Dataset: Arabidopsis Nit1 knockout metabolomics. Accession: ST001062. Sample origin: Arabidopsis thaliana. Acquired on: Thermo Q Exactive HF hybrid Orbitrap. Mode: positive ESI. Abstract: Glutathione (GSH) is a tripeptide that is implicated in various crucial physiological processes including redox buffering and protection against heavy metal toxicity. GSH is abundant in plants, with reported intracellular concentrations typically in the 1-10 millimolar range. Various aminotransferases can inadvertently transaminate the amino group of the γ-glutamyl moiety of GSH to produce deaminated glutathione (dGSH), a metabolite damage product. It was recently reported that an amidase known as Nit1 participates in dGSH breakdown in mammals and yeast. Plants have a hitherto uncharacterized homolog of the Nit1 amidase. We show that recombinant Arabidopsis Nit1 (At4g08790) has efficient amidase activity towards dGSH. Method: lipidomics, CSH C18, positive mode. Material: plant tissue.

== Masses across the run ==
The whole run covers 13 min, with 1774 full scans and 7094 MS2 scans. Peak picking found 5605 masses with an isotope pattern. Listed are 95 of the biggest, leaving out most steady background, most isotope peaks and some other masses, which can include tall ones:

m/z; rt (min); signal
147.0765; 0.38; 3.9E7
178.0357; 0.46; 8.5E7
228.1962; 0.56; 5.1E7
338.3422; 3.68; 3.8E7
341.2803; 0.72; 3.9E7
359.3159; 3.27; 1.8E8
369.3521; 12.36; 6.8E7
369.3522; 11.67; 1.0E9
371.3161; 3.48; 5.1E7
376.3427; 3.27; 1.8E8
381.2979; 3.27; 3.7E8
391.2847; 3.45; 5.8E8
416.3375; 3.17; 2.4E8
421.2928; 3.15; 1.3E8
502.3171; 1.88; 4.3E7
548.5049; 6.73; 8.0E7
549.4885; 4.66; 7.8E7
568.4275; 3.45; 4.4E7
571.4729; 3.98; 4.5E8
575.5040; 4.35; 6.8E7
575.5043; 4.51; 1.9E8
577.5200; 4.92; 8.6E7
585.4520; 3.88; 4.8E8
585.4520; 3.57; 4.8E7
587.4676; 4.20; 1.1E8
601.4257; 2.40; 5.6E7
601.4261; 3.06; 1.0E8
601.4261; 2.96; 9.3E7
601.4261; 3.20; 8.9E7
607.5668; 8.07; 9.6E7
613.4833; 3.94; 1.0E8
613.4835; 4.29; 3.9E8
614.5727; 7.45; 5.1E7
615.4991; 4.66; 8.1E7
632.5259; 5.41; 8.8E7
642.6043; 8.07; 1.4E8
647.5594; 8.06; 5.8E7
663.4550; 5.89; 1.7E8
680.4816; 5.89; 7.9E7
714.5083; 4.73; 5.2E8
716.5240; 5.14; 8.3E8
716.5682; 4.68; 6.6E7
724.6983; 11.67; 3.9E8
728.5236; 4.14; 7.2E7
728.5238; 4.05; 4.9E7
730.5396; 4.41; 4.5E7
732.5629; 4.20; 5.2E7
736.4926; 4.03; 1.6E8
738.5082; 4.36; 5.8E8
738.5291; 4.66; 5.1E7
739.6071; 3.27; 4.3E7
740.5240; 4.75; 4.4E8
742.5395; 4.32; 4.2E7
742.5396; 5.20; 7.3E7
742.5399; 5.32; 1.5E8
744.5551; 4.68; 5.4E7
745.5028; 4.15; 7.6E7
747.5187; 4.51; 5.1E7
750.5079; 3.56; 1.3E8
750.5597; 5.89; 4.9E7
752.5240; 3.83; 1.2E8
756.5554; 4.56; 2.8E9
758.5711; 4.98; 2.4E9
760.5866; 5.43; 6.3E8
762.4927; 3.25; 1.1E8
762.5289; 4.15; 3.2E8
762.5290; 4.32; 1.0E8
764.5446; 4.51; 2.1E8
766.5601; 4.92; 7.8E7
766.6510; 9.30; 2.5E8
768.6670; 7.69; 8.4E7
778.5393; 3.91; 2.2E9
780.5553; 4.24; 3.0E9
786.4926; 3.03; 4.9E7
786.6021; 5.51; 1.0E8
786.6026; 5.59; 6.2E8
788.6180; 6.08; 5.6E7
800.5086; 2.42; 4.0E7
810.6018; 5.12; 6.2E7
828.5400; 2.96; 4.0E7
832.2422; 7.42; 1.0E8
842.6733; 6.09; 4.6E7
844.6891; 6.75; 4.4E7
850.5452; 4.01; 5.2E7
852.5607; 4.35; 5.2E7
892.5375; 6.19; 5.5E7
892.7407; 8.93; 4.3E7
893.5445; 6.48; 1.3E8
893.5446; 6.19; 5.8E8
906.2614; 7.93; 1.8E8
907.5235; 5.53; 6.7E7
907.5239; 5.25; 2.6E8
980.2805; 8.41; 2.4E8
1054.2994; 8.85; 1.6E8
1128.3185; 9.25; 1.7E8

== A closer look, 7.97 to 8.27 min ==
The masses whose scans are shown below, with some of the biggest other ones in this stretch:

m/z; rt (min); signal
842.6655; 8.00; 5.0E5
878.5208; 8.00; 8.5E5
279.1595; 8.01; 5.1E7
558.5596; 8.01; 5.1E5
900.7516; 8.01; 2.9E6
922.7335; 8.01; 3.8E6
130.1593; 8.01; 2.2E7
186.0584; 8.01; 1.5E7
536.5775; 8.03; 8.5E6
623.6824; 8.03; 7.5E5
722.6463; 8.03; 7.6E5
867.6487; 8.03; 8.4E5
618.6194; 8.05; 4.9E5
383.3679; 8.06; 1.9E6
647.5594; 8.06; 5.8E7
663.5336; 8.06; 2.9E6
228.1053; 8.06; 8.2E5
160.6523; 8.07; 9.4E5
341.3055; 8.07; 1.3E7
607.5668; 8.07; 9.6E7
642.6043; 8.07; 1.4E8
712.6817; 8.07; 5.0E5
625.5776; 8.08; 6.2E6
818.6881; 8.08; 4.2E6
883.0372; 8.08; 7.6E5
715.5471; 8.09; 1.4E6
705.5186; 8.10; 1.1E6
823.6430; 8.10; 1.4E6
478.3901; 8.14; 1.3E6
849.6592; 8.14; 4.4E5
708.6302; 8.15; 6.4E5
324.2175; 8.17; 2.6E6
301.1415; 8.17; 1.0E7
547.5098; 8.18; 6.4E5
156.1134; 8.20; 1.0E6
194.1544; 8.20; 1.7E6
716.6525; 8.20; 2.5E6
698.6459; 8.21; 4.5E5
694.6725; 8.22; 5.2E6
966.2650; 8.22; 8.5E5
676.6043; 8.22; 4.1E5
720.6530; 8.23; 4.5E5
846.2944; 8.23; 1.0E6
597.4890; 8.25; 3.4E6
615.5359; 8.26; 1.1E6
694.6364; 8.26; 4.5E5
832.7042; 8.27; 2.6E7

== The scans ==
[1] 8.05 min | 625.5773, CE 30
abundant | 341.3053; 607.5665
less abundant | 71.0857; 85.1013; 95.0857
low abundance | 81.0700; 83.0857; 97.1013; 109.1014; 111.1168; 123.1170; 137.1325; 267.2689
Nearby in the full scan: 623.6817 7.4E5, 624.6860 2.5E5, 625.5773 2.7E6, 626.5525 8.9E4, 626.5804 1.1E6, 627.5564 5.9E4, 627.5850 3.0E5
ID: Tentative: DG 18:0_18:0 (C39H76O5, [M+H]+). Class: diacylglycerol.
Peak formulas, by exact mass: m/z 607.5665 C39H75O4+ (loss of H2O); m/z 267.2689 C18H35O+; m/z 137.1325 C10H17+; m/z 123.1170 C9H15+; m/z 111.1168 C8H15+; m/z 109.1014 C8H13+; m/z 97.1013 C7H13+; m/z 95.0857 C7H11+; m/z 85.1013 C6H13+; m/z 83.0857 C6H11+; m/z 81.0700 C6H9+; m/z 71.0857 C5H11+

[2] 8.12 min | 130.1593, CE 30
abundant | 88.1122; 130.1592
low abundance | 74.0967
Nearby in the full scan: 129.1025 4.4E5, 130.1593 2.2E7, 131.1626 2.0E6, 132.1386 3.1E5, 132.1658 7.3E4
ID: Ion formula C8H20N+; adduct and structure open.
Peak formulas, by exact mass: m/z 130.1592 C8H20N+ precursor; m/z 88.1122 C5H14N+ (loss of C3H6); m/z 74.0967 C4H12N+ (loss of C4H8)

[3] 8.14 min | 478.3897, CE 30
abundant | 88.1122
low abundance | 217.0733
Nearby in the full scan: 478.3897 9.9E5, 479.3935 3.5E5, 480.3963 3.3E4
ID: Ion formula probably C29H52NO4+. Class: Steroids and steroid derivatives.
Peak formulas, by exact mass: m/z 88.1122 C5H14N+

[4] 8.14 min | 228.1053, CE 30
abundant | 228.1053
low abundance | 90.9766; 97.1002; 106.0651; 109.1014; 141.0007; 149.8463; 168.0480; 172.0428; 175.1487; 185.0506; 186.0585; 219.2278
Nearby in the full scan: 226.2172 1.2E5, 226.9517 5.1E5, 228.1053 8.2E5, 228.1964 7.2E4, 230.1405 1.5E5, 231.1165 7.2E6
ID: Mass differences fit C3H6 to 186.0585. Candidate ion formulas, none certain: C11H18NO2S+, score 0.72. The first would be C11H17NO2S as [M+H]+. Under C11H18NO2S+: fragments: 186.0585 C8H12NO2S+, 172.0428 C7H10NO2S+, 168.0480 C8H10NOS+, 141.0007 C6H5O2S+, 109.1014 C8H13+, 106.0651 C7H8N+.

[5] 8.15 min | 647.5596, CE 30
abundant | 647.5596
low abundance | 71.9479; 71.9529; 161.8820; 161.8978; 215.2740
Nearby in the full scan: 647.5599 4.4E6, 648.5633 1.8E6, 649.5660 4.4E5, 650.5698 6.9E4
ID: Elutes with scan 1, and together they fit one molecule, C39H76O5, as [M+H]+ there and [M+Na]+ here. That would make the ion C39H76NaO5+.

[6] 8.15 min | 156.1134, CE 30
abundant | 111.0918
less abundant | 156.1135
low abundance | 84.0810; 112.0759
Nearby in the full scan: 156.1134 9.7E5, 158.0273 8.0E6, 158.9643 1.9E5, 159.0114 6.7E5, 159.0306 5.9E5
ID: Ion C7H14N3O+, likely [M+H]+ of C7H13N3O; structure open.
Peak formulas, by exact mass: m/z 156.1135 C7H14N3O+ precursor; m/z 112.0759 C6H10NO+ (loss of CH4N2); m/z 111.0918 C6H11N2+ (loss of CH3NO); m/z 84.0810 C5H10N+ (loss of C2H4N2O)

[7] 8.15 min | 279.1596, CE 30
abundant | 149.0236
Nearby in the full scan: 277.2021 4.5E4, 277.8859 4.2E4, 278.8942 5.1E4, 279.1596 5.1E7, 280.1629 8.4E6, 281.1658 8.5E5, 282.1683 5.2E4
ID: [M+H]+ of C16H22O4; a weak lead is Dibutyl phthalate, CCCCOC(=O)c1ccccc1C(=O)OCCCC or something close to it. Class: Benzene and substituted derivatives.
Peak formulas, by exact mass: m/z 149.0236 C8H5O3+
Chance of each structure for C16H22O4 [M+H]+: Dibutyl phthalate, CCCCOC(=O)c1ccccc1C(=O)OCCCC: 47%; Diisobutyl phthalate, CC(C)COC(=O)c1ccccc1C(=O)OCC(C)C: 6%; Octyl hydrogen phthalate, CCCCCCCCOC(=O)c1ccccc1C(=O)O: 5%; not listed: 42%

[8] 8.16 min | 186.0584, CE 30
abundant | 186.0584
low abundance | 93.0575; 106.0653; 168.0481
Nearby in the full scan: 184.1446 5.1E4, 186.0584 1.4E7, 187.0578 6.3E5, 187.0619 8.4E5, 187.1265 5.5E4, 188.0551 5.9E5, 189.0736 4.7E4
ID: Ion formula probably C8H12NO2S+. This spectrum alone may not be enough to confirm it.
Peak formulas, by exact mass: m/z 186.0584 C8H12NO2S+ precursor; m/z 168.0481 C8H10NOS+ (loss of H2O); m/z 106.0653 C7H8N+ (loss of CH4O2S); m/z 93.0575 C6H7N+•

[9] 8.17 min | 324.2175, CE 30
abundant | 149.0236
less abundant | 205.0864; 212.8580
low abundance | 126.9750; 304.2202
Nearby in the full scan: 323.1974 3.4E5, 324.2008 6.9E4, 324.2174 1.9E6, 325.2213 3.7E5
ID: Ion formula C18H30NO4+; adduct and structure open. Class: Benzene and substituted derivatives. A better scan would help confirm this.
Peak formulas, by exact mass: m/z 149.0236 C8H5O3+

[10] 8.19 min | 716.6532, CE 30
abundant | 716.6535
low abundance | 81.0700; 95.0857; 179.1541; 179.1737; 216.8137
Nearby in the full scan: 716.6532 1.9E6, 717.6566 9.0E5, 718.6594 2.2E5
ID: Tentatively the lipid Cer 44:1;O3 (C44H87NO4, [M+Na]+). This ion alone may not settle the call.
Peak formulas, by exact mass: m/z 716.6535 C44H87NNaO4+ precursor; m/z 95.0857 C7H11+; m/z 81.0700 C6H9+

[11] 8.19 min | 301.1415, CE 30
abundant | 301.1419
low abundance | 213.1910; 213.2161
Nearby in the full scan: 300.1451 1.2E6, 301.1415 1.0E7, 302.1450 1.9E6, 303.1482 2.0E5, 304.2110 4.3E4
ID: Ion formula probably C16H22NaO4+. A better scan would help confirm this.

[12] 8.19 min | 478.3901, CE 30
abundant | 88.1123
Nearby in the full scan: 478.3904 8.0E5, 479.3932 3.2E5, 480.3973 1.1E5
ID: Ion formula probably C29H52NO4+. Class: Steroids and steroid derivatives.
Peak formulas, by exact mass: m/z 88.1123 C5H14N+

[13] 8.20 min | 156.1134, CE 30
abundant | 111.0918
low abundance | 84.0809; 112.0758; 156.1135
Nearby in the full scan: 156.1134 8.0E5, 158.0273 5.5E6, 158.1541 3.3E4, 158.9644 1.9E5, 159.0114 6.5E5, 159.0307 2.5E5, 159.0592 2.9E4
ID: Ion C7H14N3O+, likely [M+H]+ of C7H13N3O; structure open. Class: Carboxylic acids and derivatives.
Peak formulas, by exact mass: m/z 156.1135 C7H14N3O+ precursor; m/z 112.0758 C6H10NO+ (loss of CH4N2); m/z 111.0918 C6H11N2+ (loss of CH3NO); m/z 84.0809 C5H10N+ (loss of C2H4N2O)

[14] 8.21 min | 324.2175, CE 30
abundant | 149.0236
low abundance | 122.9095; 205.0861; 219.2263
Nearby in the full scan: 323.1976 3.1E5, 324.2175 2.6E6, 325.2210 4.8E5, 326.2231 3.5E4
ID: Likely Dipentyl phthalate, CCCCCOC(=O)c1ccccc1C(=O)OCCCCC or a close isomer (C18H26O4, [M+NH4]+).
Peak formulas, by exact mass: m/z 149.0236 C8H5O3+

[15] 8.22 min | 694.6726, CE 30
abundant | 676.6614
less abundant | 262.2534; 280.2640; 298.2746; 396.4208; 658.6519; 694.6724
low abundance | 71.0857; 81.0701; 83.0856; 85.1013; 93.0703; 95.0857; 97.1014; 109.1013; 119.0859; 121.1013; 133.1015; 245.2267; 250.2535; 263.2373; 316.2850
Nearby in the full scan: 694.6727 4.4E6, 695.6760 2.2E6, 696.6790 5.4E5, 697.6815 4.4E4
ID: Comes out with scan 10, and together they fit one molecule, C44H87NO4, as [M+Na]+ there and [M+H]+ here. Likely the lipid Cer 44:1;O3 (C44H87NO4, [M+H]+).
Peak formulas, by exact mass: m/z 694.6724 C44H88NO4+ precursor; m/z 676.6614 C44H86NO3+ (loss of H2O); m/z 658.6519 C44H84NO2+ (loss of 2 H2O); m/z 396.4208 C26H54NO+; m/z 316.2850 C18H38NO3+; m/z 298.2746 C18H36NO2+; m/z 280.2640 C18H34NO+; m/z 263.2373 C18H31O+; m/z 262.2534 C18H32N+; m/z 109.1013 C8H13+; m/z 97.1014 C7H13+; m/z 95.0857 C7H11+; m/z 83.0856 C6H11+; m/z 81.0701 C6H9+; m/z 71.0857 C5H11+

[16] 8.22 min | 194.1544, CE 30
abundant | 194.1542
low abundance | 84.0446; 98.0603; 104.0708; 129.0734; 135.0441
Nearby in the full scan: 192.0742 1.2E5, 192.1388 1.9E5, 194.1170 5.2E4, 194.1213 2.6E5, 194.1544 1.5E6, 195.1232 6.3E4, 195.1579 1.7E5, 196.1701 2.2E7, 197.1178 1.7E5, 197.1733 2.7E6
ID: Ion formula probably C12H20NO+. This spectrum alone may not be enough to confirm it.

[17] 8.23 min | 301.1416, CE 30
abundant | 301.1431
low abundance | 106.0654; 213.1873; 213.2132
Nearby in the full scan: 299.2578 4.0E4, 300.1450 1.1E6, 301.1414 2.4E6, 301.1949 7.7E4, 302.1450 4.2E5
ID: Ion formula C16H22NaO4+; adduct and structure open. This ion alone may not settle the call.

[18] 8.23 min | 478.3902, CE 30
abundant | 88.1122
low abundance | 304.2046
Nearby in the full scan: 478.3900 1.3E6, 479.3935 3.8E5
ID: Ion formula probably C29H52NO4+.
Peak formulas, by exact mass: m/z 88.1122 C5H14N+

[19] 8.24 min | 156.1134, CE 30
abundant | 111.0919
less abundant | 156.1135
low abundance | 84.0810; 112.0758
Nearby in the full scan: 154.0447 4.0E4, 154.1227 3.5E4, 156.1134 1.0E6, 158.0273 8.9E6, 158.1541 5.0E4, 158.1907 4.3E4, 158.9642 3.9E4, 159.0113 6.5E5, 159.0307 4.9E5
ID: Ion C7H14N3O+, likely [M+H]+ of C7H13N3O; structure open. Class: Carboxylic acids and derivatives.
Peak formulas, by exact mass: m/z 156.1135 C7H14N3O+ precursor; m/z 112.0758 C6H10NO+ (loss of CH4N2); m/z 111.0919 C6H11N2+ (loss of CH3NO); m/z 84.0810 C5H10N+ (loss of C2H4N2O)

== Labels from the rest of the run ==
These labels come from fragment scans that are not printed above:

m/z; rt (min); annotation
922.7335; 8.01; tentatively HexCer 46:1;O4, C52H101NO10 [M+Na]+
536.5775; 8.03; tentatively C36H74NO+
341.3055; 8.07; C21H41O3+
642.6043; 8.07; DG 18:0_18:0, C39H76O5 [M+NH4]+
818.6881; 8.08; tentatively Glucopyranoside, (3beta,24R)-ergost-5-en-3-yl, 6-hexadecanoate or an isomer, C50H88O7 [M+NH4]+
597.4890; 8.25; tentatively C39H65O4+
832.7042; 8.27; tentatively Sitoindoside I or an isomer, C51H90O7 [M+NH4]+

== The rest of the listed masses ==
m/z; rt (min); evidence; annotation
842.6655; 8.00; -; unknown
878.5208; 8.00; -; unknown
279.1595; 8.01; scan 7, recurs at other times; tentatively Dibutyl phthalate or an isomer, C16H22O4 [M+H]+, usually a lab contaminant (perhaps background, or a peak's tail)
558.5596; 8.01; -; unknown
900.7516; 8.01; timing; probably [M+H]+ of the molecule that gives 922.7335 (tentatively HexCer 46:1;O4)
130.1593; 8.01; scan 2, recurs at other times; C8H20N+ (perhaps background, or a peak's tail)
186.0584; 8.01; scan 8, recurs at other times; tentatively C8H12NO2S+ (perhaps background, or a peak's tail)
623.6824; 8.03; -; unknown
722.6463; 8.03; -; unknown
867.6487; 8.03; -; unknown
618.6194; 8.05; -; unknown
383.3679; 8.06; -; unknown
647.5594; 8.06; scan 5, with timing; probably [M+Na]+ of the molecule that gives 642.6043 (DG 18:0_18:0)
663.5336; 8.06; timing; probably [M+K]+ of the molecule that gives 642.6043 (DG 18:0_18:0)
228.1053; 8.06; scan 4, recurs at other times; unknown (perhaps background, or a peak's tail)
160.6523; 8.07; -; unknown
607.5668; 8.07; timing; probably [M+H-H2O]+ of the molecule that gives 642.6043 (DG 18:0_18:0)
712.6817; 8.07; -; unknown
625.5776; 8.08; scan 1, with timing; probably [M+H]+ of the molecule that gives 642.6043 (DG 18:0_18:0)
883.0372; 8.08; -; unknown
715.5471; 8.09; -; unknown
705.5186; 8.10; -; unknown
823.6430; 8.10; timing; probably [M+Na]+ of the molecule that gives 818.6881 (C50H88O7)
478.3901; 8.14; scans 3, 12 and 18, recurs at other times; tentatively C29H52NO4+ (perhaps background, or a peak's tail)
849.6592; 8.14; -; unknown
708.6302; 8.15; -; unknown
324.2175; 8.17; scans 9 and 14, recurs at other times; likely Dipentyl phthalate or an isomer, C18H26O4 [M+NH4]+, usually a lab contaminant (perhaps background, or a peak's tail)
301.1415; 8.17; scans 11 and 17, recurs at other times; tentatively C16H22NaO4+ (perhaps background, or a peak's tail)
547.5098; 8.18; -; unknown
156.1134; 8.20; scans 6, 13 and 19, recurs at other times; probably C7H13N3O [M+H]+ (perhaps background, or a peak's tail)
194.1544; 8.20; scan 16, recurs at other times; tentatively C12H20NO+ (perhaps background, or a peak's tail)
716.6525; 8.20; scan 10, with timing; probably [M+Na]+ of the molecule that gives 694.6725 (likely Cer 44:1;O3)
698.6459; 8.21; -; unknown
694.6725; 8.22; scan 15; likely Cer 44:1;O3, C44H87NO4 [M+H]+
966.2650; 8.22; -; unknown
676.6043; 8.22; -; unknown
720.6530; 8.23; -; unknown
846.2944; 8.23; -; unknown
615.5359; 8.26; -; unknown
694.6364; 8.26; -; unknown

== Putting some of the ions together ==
- At 8.01 min, 2 masses probably come from one molecule, tentatively HexCer 46:1;O4 (C52H101NO10): 922.7335 [M+Na]+ and 900.7516 [M+H]+.
- At 8.07 min, 5 masses probably come from one molecule, DG 18:0_18:0 (C39H76O5): 642.6043 [M+NH4]+, 625.5776 [M+H]+, 647.5594 [M+Na]+, 663.5336 [M+K]+ and 607.5668 [M+H-H2O]+.
- At 8.08 min, 2 masses probably come from one molecule, tentatively Glucopyranoside, (3beta,24R)-ergost-5-en-3-yl, 6-hexadecanoate or an isomer (C50H88O7): 818.6881 [M+NH4]+ and 823.6430 [M+Na]+.
- At 8.22 min, 2 masses probably come from one molecule, likely Cer 44:1;O3 (C44H87NO4): 694.6725 [M+H]+ and 716.6525 [M+Na]+.